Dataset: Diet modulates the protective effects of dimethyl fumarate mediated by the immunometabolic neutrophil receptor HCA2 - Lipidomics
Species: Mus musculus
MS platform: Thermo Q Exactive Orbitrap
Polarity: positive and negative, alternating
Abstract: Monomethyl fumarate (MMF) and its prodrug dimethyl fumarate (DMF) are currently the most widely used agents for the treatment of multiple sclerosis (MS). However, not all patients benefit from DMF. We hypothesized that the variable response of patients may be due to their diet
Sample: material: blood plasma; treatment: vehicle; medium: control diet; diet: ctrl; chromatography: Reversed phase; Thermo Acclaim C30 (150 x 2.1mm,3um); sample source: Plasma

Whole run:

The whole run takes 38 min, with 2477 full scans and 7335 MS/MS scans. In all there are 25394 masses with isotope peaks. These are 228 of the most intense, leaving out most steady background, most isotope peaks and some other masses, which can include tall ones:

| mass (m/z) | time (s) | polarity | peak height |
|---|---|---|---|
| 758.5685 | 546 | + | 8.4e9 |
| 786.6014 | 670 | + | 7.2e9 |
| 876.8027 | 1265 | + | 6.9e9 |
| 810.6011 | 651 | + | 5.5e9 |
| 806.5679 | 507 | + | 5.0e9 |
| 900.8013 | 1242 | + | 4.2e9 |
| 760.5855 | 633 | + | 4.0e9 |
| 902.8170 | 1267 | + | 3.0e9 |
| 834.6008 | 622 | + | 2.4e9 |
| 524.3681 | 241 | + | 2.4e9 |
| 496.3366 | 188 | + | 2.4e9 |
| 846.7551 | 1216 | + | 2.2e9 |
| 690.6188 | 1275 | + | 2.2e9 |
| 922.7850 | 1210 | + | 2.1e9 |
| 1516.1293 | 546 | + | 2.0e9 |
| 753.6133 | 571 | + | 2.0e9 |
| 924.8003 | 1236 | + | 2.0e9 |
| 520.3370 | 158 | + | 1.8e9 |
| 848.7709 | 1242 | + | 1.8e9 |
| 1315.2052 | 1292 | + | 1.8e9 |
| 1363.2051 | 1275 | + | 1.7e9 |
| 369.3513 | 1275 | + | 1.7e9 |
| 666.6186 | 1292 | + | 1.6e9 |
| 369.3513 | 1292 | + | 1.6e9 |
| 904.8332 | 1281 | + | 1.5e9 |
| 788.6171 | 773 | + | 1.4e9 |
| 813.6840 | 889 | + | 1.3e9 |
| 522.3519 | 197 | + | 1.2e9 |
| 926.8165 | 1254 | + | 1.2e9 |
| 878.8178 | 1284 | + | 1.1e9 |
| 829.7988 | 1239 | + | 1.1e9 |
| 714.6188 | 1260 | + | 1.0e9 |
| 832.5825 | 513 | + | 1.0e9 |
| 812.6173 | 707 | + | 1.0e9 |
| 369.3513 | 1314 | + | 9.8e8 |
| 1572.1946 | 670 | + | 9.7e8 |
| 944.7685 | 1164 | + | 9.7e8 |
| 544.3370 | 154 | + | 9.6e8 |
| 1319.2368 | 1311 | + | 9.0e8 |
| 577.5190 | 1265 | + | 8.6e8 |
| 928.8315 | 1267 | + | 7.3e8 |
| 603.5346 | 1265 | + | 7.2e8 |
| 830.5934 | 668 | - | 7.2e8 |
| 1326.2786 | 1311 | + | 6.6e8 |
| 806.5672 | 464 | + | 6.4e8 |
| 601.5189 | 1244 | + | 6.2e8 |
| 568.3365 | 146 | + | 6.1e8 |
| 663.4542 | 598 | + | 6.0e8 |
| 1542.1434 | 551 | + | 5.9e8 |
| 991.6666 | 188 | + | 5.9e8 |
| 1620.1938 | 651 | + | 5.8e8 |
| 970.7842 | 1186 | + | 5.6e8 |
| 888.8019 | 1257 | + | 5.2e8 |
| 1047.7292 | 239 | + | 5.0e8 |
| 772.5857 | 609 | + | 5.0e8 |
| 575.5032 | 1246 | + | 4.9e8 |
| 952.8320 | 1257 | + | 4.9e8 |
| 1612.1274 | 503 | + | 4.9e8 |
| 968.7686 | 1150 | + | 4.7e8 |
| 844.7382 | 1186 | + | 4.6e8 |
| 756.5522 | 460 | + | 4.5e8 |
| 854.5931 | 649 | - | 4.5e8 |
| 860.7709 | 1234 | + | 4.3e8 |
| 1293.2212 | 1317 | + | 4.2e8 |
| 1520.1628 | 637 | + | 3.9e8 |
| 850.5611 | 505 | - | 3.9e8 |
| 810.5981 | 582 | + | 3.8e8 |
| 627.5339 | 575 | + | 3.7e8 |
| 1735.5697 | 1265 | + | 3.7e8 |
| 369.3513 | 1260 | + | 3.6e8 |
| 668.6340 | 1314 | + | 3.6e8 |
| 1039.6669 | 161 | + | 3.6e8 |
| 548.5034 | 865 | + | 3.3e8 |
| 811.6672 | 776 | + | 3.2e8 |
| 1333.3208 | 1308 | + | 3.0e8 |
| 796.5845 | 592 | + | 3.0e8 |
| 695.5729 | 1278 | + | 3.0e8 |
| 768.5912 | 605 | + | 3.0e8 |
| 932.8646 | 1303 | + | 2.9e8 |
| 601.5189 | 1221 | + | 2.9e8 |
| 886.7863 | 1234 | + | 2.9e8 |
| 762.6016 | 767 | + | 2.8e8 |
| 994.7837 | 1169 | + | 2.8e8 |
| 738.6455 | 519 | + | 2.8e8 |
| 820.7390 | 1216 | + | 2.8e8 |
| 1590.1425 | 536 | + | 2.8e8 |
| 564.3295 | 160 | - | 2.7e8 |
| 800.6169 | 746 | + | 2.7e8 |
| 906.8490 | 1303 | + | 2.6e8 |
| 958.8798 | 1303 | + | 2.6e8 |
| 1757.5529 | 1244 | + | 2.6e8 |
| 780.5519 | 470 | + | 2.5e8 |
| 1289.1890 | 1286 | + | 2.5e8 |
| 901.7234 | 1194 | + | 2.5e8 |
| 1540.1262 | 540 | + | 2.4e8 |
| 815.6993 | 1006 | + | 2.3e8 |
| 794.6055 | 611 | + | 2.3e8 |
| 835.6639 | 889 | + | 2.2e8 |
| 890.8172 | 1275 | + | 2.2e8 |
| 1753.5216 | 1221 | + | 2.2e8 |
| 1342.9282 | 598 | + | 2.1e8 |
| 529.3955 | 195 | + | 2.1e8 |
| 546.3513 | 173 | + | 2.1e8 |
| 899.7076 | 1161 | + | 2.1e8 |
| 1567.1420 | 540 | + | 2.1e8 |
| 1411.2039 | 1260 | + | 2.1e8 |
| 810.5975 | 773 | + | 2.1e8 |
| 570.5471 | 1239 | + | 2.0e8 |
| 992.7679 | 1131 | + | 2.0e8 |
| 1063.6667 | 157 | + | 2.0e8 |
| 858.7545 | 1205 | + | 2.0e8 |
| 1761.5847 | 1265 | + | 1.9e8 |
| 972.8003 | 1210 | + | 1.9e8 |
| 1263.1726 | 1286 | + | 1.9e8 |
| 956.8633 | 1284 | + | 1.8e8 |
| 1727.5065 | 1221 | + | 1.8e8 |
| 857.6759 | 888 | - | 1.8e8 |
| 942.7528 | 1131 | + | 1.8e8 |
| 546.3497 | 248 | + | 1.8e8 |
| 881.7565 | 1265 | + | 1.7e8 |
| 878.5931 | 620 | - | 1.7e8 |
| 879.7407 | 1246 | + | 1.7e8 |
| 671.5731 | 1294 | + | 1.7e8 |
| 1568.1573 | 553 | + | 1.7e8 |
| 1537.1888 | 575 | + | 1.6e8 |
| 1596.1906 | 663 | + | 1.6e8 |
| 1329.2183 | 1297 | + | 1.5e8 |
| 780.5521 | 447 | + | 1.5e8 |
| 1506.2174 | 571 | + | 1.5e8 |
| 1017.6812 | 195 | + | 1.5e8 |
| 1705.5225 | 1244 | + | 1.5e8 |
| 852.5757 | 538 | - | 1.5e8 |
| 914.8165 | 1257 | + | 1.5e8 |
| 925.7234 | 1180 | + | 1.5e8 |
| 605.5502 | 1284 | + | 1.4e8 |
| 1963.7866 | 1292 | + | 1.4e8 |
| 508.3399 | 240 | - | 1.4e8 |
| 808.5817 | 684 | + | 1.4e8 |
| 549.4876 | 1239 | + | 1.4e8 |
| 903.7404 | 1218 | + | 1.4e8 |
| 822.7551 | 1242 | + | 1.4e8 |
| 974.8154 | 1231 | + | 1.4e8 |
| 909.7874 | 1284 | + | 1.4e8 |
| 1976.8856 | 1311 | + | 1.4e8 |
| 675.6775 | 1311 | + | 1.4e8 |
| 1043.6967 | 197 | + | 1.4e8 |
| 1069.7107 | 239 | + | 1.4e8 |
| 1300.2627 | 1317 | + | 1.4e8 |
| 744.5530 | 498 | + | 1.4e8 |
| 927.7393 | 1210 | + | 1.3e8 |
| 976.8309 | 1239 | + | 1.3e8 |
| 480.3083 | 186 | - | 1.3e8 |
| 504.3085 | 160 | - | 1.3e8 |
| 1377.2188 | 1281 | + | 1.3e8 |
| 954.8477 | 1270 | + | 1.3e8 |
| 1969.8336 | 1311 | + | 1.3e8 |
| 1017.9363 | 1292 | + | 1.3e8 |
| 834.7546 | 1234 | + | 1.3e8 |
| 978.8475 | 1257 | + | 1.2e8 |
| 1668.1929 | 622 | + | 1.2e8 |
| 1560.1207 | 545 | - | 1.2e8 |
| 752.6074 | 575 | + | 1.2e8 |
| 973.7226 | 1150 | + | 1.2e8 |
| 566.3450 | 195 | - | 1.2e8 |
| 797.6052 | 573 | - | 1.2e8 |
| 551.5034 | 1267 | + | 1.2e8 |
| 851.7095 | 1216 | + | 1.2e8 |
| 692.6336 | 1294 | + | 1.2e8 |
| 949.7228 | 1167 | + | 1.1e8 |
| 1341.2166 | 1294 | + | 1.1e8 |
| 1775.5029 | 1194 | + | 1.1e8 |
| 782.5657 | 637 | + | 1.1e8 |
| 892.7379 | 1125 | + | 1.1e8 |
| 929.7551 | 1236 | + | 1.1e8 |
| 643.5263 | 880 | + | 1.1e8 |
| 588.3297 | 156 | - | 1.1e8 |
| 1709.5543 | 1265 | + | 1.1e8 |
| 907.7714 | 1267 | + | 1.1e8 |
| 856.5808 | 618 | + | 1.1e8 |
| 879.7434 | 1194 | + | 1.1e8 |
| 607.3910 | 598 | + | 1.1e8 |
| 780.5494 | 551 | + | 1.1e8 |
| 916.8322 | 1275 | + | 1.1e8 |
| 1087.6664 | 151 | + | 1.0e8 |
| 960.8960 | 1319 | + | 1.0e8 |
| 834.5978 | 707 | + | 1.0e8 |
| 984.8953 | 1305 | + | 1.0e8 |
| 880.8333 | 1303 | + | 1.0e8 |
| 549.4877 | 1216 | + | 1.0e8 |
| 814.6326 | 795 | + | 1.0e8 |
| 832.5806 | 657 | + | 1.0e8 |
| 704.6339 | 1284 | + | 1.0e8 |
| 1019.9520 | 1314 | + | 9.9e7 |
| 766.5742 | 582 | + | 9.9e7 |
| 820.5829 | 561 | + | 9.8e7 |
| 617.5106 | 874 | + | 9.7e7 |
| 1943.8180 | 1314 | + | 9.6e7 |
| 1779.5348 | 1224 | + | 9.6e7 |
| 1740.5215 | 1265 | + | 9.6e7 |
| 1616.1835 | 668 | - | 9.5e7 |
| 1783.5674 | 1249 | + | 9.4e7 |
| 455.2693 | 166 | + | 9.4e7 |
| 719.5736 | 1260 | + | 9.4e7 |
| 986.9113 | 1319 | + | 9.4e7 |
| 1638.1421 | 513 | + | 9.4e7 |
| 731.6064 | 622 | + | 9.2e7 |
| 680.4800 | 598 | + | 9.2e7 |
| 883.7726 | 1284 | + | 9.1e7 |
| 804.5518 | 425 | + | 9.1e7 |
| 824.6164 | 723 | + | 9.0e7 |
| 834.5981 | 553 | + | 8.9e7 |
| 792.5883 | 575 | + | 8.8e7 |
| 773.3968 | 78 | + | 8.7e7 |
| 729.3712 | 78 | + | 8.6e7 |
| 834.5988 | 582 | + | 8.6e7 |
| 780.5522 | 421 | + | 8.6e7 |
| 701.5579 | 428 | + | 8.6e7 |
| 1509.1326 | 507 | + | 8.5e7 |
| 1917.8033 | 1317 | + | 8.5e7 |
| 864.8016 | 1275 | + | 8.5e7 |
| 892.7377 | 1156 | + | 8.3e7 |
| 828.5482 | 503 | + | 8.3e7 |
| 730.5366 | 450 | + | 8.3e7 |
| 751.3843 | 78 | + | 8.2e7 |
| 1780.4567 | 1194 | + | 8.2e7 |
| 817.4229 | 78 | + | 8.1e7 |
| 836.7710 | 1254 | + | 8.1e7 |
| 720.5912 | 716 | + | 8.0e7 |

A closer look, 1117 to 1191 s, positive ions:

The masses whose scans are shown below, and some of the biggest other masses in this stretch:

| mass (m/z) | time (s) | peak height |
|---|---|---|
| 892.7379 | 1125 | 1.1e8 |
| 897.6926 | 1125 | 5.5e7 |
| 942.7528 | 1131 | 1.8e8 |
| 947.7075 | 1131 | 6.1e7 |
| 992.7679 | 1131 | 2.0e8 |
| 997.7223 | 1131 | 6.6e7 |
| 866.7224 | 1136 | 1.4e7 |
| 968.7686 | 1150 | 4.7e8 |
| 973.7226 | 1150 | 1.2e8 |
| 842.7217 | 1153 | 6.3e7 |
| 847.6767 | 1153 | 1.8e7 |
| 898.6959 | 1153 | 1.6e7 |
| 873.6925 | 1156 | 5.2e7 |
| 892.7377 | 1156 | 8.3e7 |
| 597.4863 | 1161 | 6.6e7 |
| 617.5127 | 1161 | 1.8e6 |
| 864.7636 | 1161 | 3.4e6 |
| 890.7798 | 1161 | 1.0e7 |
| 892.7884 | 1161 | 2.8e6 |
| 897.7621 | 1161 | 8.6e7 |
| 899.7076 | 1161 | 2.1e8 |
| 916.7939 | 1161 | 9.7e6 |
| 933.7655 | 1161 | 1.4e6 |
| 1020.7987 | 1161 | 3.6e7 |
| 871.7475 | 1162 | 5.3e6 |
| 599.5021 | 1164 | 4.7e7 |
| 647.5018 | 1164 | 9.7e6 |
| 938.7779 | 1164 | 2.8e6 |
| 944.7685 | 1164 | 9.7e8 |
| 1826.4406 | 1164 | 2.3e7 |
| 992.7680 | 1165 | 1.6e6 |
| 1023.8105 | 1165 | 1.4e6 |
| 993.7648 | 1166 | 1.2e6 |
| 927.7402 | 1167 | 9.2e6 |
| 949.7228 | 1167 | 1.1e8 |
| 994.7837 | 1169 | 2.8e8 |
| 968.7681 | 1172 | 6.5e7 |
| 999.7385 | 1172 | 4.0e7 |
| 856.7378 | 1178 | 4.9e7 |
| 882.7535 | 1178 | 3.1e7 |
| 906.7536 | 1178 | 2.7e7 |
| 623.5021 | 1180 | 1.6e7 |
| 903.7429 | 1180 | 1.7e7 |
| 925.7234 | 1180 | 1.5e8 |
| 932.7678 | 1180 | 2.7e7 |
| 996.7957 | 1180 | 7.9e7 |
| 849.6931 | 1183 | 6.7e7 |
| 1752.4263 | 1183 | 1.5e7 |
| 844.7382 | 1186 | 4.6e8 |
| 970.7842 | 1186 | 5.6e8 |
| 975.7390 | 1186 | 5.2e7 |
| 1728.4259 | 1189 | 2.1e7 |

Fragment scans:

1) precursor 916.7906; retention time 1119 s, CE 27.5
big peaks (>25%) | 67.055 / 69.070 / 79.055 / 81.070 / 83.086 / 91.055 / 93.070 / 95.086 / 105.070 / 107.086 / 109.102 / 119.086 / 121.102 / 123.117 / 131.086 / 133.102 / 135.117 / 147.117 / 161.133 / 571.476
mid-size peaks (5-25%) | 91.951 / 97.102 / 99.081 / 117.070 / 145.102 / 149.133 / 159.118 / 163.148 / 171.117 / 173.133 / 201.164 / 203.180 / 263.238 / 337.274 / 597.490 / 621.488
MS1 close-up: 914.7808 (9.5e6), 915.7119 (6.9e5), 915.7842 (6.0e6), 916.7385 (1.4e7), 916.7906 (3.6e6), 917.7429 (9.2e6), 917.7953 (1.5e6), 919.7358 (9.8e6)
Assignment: Best ion formula, uncertain: C57H104NO7+. The spectrum may be mixed.

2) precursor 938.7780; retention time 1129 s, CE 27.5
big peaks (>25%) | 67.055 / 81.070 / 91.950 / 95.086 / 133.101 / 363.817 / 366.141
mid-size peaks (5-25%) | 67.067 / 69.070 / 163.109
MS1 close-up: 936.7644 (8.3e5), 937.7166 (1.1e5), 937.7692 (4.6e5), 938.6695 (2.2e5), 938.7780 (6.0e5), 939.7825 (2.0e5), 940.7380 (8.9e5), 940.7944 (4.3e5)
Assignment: Best ion formula, uncertain: C57H105NNaO7+. Another ion of the same compound would help confirm this.
Peak formulas, by exact mass:
  67.055: C5H7+
  69.070: C5H9+
  81.070: C6H9+
  95.086: C7H11+
  133.101: C10H13+
  163.109: C9H16NaO+

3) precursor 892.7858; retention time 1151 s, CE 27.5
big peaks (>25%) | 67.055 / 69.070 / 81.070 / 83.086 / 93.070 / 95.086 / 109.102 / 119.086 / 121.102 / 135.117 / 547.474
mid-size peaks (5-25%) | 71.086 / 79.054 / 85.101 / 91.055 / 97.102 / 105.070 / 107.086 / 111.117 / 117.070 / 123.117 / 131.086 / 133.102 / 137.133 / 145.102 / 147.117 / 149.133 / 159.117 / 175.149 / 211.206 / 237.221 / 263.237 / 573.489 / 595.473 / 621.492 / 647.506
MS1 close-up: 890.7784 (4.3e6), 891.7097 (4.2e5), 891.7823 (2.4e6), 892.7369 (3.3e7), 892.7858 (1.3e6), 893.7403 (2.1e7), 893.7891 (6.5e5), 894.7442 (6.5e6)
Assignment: Best ion formula, uncertain: C55H104NO7+. The spectrum may be mixed.

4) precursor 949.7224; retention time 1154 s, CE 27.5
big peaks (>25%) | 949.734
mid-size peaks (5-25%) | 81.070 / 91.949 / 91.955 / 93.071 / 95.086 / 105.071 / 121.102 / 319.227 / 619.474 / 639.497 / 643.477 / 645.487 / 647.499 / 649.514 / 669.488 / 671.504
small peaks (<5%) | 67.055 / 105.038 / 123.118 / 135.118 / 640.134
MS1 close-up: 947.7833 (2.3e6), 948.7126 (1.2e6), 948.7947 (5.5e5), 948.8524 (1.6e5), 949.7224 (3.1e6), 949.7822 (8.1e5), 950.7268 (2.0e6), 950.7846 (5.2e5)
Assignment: Ion C61H98NaO6+, likely [M+Na]+ of C61H98O6; structure open. A better scan would help confirm this.
Peak formulas, by exact mass:
  67.055: C5H7+
  81.070: C6H9+
  93.071: C7H9+
  95.086: C7H11+
  105.071: C8H9+
  121.102: C9H13+
  123.118: C9H15+
  135.118: C10H15+
  643.477: C43H63O4+
  647.499: C41H68NaO4+
  649.514: C41H70NaO4+
  949.734: C61H98NaO6+ (precursor)

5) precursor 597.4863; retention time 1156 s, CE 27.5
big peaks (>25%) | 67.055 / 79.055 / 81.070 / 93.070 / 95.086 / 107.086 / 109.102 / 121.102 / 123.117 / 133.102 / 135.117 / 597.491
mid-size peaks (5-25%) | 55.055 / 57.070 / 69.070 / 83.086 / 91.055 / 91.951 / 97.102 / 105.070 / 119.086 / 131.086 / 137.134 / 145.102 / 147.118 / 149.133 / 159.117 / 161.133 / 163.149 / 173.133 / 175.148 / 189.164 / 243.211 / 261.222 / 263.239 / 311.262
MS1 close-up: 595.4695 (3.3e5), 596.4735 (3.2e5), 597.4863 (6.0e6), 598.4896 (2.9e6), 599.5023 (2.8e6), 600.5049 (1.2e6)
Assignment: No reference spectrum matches. Formula candidates: C39H65O4+ 0.57. The first would be C39H64O4 as [M+H]+. Assuming C39H65O4+: fragment formulas: 263.239 C18H31O+, 261.222 C18H29O+, 243.211 C18H27+, 189.164 C14H21+, 175.148 C13H19+, 173.133 C13H17+, 163.149 C12H19+, 161.133 C12H17+, 159.117 C12H15+, 149.133 C11H17+, 147.118 C11H15+, 145.102 C11H13+, 137.134 C10H17+, 135.117 C10H15+, 133.102 C10H13+, 131.086 C10H11+, 123.117 C9H15+, 121.102 C9H13+, 119.086 C9H11+, 109.102 C8H13+, 107.086 C8H11+, 105.070 C8H9+, 97.102 C7H13+, 95.086 C7H11+, 93.070 C7H9+, 91.055 C7H7+, 83.086 C6H11+, 81.070 C6H9+, 79.055 C6H7+, 69.070 C5H9+, 67.055 C5H7+, 57.070 C4H9+, 55.055 C4H7+.

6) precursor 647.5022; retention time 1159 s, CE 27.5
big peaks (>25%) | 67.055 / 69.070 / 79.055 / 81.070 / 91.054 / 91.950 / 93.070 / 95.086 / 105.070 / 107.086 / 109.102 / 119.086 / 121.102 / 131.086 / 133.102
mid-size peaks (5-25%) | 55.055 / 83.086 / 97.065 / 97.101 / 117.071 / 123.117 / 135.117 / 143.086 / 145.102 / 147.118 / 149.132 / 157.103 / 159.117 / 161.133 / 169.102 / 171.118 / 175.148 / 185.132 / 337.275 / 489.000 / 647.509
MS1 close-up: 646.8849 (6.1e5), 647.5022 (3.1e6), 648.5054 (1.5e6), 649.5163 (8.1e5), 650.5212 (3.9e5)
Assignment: Ion C43H67O4+, likely [M+H-H2O]+ of C43H68O5; structure open.
Peak formulas, by exact mass:
  55.055: C4H7+
  67.055: C5H7+
  69.070: C5H9+
  79.055: C6H7+
  81.070: C6H9+
  83.086: C6H11+
  91.054: C7H7+
  93.070: C7H9+
  95.086: C7H11+
  97.065: C6H9O+
  97.101: C7H13+
  105.070: C8H9+
  107.086: C8H11+
  109.102: C8H13+
  117.071: C9H9+
  119.086: C9H11+
  121.102: C9H13+
  123.117: C9H15+
  131.086: C10H11+
  133.102: C10H13+
  135.117: C10H15+
  143.086: C11H11+
  145.102: C11H13+
  147.118: C11H15+
  149.132: C11H17+
  157.103: C12H13+
  159.117: C12H15+
  161.133: C12H17+
  169.102: C13H13+
  171.118: C13H15+
  175.148: C13H19+
  185.132: C14H17+
  337.275: C21H37O3+
  647.509: C43H67O4+ (precursor)

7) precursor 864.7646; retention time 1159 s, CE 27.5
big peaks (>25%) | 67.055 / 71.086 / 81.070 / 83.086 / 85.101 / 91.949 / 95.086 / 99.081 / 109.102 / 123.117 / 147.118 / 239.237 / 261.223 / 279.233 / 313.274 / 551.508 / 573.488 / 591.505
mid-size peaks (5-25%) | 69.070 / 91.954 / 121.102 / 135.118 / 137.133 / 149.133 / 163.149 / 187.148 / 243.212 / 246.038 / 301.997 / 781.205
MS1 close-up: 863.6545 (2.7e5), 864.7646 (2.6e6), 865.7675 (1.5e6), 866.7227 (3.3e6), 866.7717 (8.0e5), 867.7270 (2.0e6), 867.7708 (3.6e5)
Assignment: Best ion formula, uncertain: C53H102NO7+. Likely class: Glycerolipids.
Peak formulas, by exact mass:
  67.055: C5H7+
  69.070: C5H9+
  71.086: C5H11+
  81.070: C6H9+
  83.086: C6H11+
  85.101: C6H13+
  95.086: C7H11+
  99.081: C6H11O+
  109.102: C8H13+
  121.102: C9H13+
  123.117: C9H15+
  135.118: C10H15+
  137.133: C10H17+
  147.118: C11H15+
  149.133: C11H17+
  163.149: C12H19+
  187.148: C14H19+
  239.237: C16H31O+
  243.212: C18H27+
  261.223: C18H29O+
  279.233: C18H31O2+
  313.274: C19H37O3+
  551.508: C35H67O4+

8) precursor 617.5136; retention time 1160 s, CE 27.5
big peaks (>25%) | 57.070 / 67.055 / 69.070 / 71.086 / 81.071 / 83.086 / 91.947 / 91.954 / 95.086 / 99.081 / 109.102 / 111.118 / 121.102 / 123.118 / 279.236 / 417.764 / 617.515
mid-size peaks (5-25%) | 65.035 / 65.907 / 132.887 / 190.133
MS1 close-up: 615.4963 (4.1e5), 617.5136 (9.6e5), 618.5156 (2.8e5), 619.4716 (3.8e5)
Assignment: Best ion formula, uncertain: C39H69O5+. A better scan would help confirm this.
Peak formulas, by exact mass:
  57.070: C4H9+
  67.055: C5H7+
  69.070: C5H9+
  71.086: C5H11+
  81.071: C6H9+
  83.086: C6H11+
  95.086: C7H11+
  99.081: C6H11O+
  109.102: C8H13+
  111.118: C8H15+
  121.102: C9H13+
  123.118: C9H15+
  617.515: C39H69O5+ (precursor)

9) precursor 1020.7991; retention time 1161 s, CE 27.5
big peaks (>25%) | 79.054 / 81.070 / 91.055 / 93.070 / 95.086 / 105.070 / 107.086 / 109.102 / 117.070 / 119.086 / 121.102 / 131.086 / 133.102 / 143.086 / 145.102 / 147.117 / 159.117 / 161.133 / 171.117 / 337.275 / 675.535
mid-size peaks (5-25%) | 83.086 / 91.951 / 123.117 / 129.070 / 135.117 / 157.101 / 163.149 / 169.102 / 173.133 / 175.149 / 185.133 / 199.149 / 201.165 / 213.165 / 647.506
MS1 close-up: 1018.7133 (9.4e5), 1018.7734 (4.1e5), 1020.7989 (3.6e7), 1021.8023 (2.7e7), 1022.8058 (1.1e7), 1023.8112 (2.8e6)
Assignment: Ion C67H106NO6+, likely [M+NH4]+ of C67H102O6; structure open.
Peak formulas, by exact mass:
  79.054: C6H7+
  81.070: C6H9+
  83.086: C6H11+
  91.055: C7H7+
  93.070: C7H9+
  95.086: C7H11+
  105.070: C8H9+
  107.086: C8H11+
  109.102: C8H13+
  117.070: C9H9+
  119.086: C9H11+
  121.102: C9H13+
  123.117: C9H15+
  129.070: C10H9+
  131.086: C10H11+
  133.102: C10H13+
  135.117: C10H15+
  143.086: C11H11+
  145.102: C11H13+
  147.117: C11H15+
  157.101: C12H13+
  159.117: C12H15+
  161.133: C12H17+
  163.149: C12H19+
  169.102: C13H13+
  171.117: C13H15+
  173.133: C13H17+
  175.149: C13H19+
  185.133: C14H17+
  199.149: C15H19+
  201.165: C15H21+
  213.165: C16H21+
  337.275: C21H37O3+
  647.506: C43H67O4+
  675.535: C45H71O4+

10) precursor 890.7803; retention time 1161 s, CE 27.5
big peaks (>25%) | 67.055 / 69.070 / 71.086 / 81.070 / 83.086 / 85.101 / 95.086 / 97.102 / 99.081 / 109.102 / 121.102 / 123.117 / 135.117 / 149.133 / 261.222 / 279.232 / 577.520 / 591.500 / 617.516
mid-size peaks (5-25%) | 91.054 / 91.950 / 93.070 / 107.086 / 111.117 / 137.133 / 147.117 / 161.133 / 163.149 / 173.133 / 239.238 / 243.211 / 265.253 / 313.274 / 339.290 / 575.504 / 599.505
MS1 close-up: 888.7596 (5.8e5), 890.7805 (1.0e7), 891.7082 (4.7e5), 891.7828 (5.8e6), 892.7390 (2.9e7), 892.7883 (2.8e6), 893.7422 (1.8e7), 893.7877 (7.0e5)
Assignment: Best ion formula, uncertain: C55H104NO7+.
Peak formulas, by exact mass:
  67.055: C5H7+
  69.070: C5H9+
  71.086: C5H11+
  81.070: C6H9+
  83.086: C6H11+
  85.101: C6H13+
  91.054: C7H7+
  93.070: C7H9+
  95.086: C7H11+
  97.102: C7H13+
  99.081: C6H11O+
  107.086: C8H11+
  109.102: C8H13+
  111.117: C8H15+
  121.102: C9H13+
  123.117: C9H15+
  135.117: C10H15+
  137.133: C10H17+
  147.117: C11H15+
  149.133: C11H17+
  161.133: C12H17+
  163.149: C12H19+
  173.133: C13H17+
  239.238: C16H31O+
  243.211: C18H27+
  261.222: C18H29O+
  265.253: C18H33O+
  279.232: C18H31O2+
  313.274: C19H37O3+
  339.290: C21H39O3+
  575.504: C37H67O4+
  577.520: C37H69O4+
  591.500: C37H67O5+
  617.516: C39H69O5+

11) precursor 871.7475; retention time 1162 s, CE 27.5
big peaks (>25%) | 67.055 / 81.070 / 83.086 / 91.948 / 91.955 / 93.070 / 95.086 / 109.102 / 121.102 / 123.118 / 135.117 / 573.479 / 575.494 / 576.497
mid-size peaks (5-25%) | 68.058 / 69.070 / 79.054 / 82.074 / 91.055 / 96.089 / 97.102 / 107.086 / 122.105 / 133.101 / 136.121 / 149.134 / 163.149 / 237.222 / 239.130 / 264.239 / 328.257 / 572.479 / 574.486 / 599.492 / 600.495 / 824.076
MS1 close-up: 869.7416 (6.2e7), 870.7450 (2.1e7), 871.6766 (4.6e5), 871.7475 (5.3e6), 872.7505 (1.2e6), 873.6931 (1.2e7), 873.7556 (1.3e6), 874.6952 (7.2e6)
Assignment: The ion is C54H99N2O6+. Another ion of the same compound would help confirm this.
Peak formulas, by exact mass:
  67.055: C5H7+
  69.070: C5H9+
  79.054: C6H7+
  81.070: C6H9+
  83.086: C6H11+
  91.055: C7H7+
  93.070: C7H9+
  95.086: C7H11+
  97.102: C7H13+
  107.086: C8H11+
  109.102: C8H13+
  121.102: C9H13+
  123.118: C9H15+
  133.101: C10H13+
  135.117: C10H15+
  149.134: C11H17+
  163.149: C12H19+
  237.222: C16H29O+
  239.130: C13H19O4+
  573.479: C36H63NO4+•
  574.486: C36H64NO4+
  575.494: C36H65NO4+•
  576.497: C36H66NO4+
  599.492: C38H65NO4+•

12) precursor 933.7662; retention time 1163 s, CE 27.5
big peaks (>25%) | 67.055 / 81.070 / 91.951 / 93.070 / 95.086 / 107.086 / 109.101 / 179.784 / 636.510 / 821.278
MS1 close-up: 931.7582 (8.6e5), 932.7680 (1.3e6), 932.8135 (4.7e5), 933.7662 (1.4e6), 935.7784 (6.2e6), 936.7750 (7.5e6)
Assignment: The ion is C59H101N2O6+. Another ion of the same compound would help confirm this.
Peak formulas, by exact mass:
  67.055: C5H7+
  81.070: C6H9+
  93.070: C7H9+
  95.086: C7H11+
  107.086: C8H11+
  109.101: C8H13+

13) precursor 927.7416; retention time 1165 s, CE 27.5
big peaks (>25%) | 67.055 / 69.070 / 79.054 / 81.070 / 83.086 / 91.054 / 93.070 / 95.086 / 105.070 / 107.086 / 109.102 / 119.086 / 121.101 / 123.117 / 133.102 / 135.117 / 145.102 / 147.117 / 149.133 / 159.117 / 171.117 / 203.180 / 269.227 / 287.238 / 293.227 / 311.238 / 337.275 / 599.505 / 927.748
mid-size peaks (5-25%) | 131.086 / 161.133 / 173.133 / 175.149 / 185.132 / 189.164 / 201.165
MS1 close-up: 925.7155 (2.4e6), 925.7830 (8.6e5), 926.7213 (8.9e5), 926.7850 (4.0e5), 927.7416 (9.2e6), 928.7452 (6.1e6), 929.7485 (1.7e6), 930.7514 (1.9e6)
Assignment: Elutes with scan 4, and the two masses fit one molecule, C61H98O6, as [M+Na]+ there and [M+H]+ here. So this ion is probably C61H99O6+.
Peak formulas, by exact mass:
  67.055: C5H7+
  69.070: C5H9+
  79.054: C6H7+
  81.070: C6H9+
  83.086: C6H11+
  91.054: C7H7+
  93.070: C7H9+
  95.086: C7H11+
  105.070: C8H9+
  107.086: C8H11+
  109.102: C8H13+
  119.086: C9H11+
  121.101: C9H13+
  123.117: C9H15+
  131.086: C10H11+
  133.102: C10H13+
  135.117: C10H15+
  145.102: C11H13+
  147.117: C11H15+
  149.133: C11H17+
  159.117: C12H15+
  161.133: C12H17+
  171.117: C13H15+
  173.133: C13H17+
  175.149: C13H19+
  185.132: C14H17+
  189.164: C14H21+
  201.165: C15H21+
  203.180: C15H23+
  269.227: C20H29+
  287.238: C20H31O+
  293.227: C22H29+
  311.238: C22H31O+
  337.275: C21H37O3+
  599.505: C39H67O4+
  927.748: C61H99O6+ (precursor)

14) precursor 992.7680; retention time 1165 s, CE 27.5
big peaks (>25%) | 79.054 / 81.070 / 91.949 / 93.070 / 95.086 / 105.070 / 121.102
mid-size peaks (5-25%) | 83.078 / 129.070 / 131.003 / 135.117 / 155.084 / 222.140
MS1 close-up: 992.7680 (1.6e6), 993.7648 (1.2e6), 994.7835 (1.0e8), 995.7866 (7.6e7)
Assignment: Best ion formula, uncertain: C65H102NO6+.
Peak formulas, by exact mass:
  79.054: C6H7+
  81.070: C6H9+
  93.070: C7H9+
  95.086: C7H11+
  105.070: C8H9+
  121.102: C9H13+
  129.070: C10H9+
  135.117: C10H15+
  222.140: C17H18+•

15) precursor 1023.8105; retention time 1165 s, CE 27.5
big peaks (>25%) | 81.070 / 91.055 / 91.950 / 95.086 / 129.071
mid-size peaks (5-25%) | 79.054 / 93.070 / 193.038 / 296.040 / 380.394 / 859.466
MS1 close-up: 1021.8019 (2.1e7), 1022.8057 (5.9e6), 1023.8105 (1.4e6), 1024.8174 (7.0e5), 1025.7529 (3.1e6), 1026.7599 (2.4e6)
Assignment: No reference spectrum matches. Formula: undetermined. By mass alone: 129.071 C10H9+, 95.086 C7H11+, 93.070 C7H9+, 91.055 C7H7+, 81.070 C6H9+, 79.054 C6H7+. Possible markers: 91.055 (benzyl or tropylium).

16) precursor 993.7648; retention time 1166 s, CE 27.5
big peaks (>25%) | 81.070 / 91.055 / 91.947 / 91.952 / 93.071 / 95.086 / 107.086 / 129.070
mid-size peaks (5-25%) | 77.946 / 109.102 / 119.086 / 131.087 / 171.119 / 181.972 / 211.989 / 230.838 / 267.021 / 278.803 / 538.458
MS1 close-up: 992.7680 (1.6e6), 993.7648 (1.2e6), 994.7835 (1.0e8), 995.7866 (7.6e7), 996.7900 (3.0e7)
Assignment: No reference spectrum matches. Formula: undetermined. By mass alone: 171.119 C13H15+, 131.087 C10H11+, 129.070 C10H9+, 119.086 C9H11+, 109.102 C8H13+, 107.086 C8H11+, 95.086 C7H11+, 93.071 C7H9+, 91.055 C7H7+, 81.070 C6H9+. Possible markers: 91.055 (benzyl or tropylium).

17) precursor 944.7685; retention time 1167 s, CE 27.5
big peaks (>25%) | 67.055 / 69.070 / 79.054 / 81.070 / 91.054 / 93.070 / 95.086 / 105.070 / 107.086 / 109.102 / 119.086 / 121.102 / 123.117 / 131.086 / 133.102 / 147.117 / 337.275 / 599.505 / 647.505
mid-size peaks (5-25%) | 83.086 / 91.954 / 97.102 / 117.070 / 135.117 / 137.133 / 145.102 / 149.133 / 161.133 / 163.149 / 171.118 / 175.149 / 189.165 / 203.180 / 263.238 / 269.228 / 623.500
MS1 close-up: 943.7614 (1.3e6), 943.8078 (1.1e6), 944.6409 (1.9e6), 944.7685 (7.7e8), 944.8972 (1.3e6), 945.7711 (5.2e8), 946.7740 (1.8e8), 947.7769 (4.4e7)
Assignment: This mass peaks at the same time as that of scan 4, and together they fit one molecule, C61H98O6, as [M+Na]+ there and [M+NH4]+ here. From this scan alone: Best ion formula, uncertain: C61H100NO6+.

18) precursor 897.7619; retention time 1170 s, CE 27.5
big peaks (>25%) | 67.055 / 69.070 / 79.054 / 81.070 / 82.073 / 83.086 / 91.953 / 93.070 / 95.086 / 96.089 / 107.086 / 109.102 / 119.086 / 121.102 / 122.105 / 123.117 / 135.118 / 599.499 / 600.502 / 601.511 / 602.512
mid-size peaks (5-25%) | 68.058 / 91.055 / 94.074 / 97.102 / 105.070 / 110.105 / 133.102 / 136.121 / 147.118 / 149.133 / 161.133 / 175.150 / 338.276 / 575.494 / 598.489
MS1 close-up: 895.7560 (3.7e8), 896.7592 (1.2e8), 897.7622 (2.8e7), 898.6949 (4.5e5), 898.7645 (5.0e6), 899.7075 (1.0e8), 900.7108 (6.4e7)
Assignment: The ion is C56H101N2O6+. Another ion of the same compound would help confirm this.
Peak formulas, by exact mass:
  67.055: C5H7+
  69.070: C5H9+
  79.054: C6H7+
  81.070: C6H9+
  83.086: C6H11+
  91.055: C7H7+
  93.070: C7H9+
  95.086: C7H11+
  97.102: C7H13+
  105.070: C8H9+
  107.086: C8H11+
  109.102: C8H13+
  119.086: C9H11+
  121.102: C9H13+
  123.117: C9H15+
  133.102: C10H13+
  135.118: C10H15+
  147.118: C11H15+
  149.133: C11H17+
  161.133: C12H17+
  175.150: C13H19+
  575.494: C36H65NO4+•
  598.489: C38H64NO4+
  599.499: C34H67N2O6+
  600.502: C38H66NO4+
  601.511: C38H67NO4+•
  602.512: C38H68NO4+

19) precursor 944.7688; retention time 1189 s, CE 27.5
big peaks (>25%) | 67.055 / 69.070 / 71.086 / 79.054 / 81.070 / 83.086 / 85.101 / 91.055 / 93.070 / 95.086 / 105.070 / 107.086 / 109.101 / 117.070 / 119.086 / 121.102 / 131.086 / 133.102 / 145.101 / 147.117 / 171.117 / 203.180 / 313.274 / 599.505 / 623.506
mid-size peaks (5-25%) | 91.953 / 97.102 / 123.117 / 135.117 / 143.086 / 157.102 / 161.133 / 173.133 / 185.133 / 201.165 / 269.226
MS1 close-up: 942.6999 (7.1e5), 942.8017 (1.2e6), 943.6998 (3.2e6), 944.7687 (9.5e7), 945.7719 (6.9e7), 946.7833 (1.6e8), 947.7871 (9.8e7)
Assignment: This mass peaks at the same time as that of scan 4, and the two masses fit one molecule, C61H98O6, as [M+Na]+ there and [M+NH4]+ here. Lipid TG 58:10 (C61H98O6, [M+NH4]+), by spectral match. Only the total of carbons and double bonds is known.
Peak formulas, by exact mass:
  91.055: C7H7+
  93.070: C7H9+
  95.086: C7H11+
  97.102: C7H13+
  105.070: C8H9+
  107.086: C8H11+
  109.101: C8H13+
  117.070: C9H9+
  119.086: C9H11+
  121.102: C9H13+
  123.117: C9H15+
  131.086: C10H11+
  133.102: C10H13+
  135.117: C10H15+
  143.086: C11H11+
  145.101: C11H13+
  147.117: C11H15+
  157.102: C12H13+
  161.133: C12H17+
  171.117: C13H15+
  173.133: C13H17+
  185.133: C14H17+
  201.165: C15H21+
  203.180: C15H23+
  269.226: C20H29+
  313.274: C19H37O3+
  599.505: C39H67O4+
  623.506: C41H67O4+

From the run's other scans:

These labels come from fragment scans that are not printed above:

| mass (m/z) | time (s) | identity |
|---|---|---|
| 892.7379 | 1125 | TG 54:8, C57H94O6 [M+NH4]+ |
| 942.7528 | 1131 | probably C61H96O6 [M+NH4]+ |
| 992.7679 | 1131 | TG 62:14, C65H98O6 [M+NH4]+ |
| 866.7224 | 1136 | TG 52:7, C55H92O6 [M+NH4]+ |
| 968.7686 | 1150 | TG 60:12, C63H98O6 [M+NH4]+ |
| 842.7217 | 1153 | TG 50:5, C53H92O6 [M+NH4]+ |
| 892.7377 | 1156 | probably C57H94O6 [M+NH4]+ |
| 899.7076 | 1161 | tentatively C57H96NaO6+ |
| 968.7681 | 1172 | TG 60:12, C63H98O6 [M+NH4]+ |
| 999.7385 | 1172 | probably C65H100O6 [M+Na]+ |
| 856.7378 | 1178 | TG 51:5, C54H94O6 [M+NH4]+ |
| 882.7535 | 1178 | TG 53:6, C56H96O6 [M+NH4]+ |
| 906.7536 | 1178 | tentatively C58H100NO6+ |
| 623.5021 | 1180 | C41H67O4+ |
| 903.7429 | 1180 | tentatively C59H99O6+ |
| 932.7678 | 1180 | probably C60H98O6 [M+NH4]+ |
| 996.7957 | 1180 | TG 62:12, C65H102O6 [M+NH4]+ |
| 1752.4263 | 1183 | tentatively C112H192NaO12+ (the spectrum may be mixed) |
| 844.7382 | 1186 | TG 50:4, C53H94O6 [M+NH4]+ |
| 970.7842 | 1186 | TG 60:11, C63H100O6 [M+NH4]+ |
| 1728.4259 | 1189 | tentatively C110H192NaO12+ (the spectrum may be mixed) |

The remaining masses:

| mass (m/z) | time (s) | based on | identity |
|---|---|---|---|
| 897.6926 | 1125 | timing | probably [M+Na]+ of the molecule that gives 892.7379 (TG 54:8) |
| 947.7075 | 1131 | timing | probably [M+Na]+ of the molecule that gives 942.7528 (C61H96O6) |
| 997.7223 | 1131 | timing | probably [M+Na]+ of the molecule that gives 992.7679 (TG 62:14) |
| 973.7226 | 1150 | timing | probably [M+Na]+ of the molecule that gives 968.7686 (TG 60:12) |
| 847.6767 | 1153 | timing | probably [M+Na]+ of the molecule that gives 842.7217 (TG 50:5) |
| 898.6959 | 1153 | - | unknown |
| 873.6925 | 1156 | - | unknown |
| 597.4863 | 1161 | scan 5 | unknown |
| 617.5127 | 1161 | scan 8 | tentatively C39H69O5+ |
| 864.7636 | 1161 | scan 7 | tentatively C53H102NO7+ |
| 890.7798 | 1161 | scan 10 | tentatively C55H104NO7+ |
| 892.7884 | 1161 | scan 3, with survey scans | probably an isotope peak of 890.7798 |
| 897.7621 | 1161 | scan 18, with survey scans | probably an isotope peak of 894.7537, and not the ion that its scan alone suggests |
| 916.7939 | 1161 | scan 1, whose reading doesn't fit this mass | unknown |
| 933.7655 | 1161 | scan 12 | probably C59H101N2O6+ |
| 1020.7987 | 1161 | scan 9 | probably C67H102O6 [M+NH4]+ |
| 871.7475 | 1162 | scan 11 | probably C54H99N2O6+ |
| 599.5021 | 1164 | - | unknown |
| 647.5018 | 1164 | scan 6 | probably C43H68O5 [M+H-H2O]+ |
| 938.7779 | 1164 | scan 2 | tentatively C57H105NNaO7+ |
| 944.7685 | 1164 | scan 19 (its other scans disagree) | putatively TG 58:10, C61H98O6 [M+NH4]+ |
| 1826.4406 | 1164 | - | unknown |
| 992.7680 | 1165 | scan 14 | tentatively C65H102NO6+ |
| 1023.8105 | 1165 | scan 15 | unknown |
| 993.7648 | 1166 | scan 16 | unknown |
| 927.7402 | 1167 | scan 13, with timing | probably [M+H]+ of the molecule that gives 944.7685 (putatively TG 58:10) |
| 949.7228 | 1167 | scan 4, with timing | probably [M+Na]+ of the molecule that gives 944.7685 (putatively TG 58:10) |
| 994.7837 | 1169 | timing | probably [M+NH4]+ of the molecule that gives 999.7385 (C65H100O6) |
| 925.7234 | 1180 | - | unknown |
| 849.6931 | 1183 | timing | probably [M+Na]+ of the molecule that gives 844.7382 (TG 50:4) |
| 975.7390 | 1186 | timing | probably [M+Na]+ of the molecule that gives 970.7842 (TG 60:11) |

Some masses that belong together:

- At 1125 s, 2 masses probably come from one molecule, TG 54:8 (C57H94O6): 892.7379 [M+NH4]+ and 897.6926 [M+Na]+.
- At 1131 s, 2 masses probably come from one molecule, TG 62:14 (C65H98O6): 992.7679 [M+NH4]+ and 997.7223 [M+Na]+.
- At 1131 s, 2 masses probably come from one molecule, C61H96O6: 942.7528 [M+NH4]+ and 947.7075 [M+Na]+.
- At 1150 s, 2 masses probably come from one molecule, TG 60:12 (C63H98O6): 968.7686 [M+NH4]+ and 973.7226 [M+Na]+.
- At 1153 s, 2 masses probably come from one molecule, TG 50:5 (C53H92O6): 842.7217 [M+NH4]+ and 847.6767 [M+Na]+.
- At 1164 s, 3 masses probably come from one molecule, putatively TG 58:10 (C61H98O6): 944.7685 [M+NH4]+, 927.7402 [M+H]+ and 949.7228 [M+Na]+.
- At 1172 s, 2 masses probably come from one molecule, C65H100O6: 999.7385 [M+Na]+ and 994.7837 [M+NH4]+.
- At 1186 s, 2 masses probably come from one molecule, TG 60:11 (C63H100O6): 970.7842 [M+NH4]+ and 975.7390 [M+Na]+.
- At 1186 s, 2 masses probably come from one molecule, TG 50:4 (C53H94O6): 844.7382 [M+NH4]+ and 849.6931 [M+Na]+.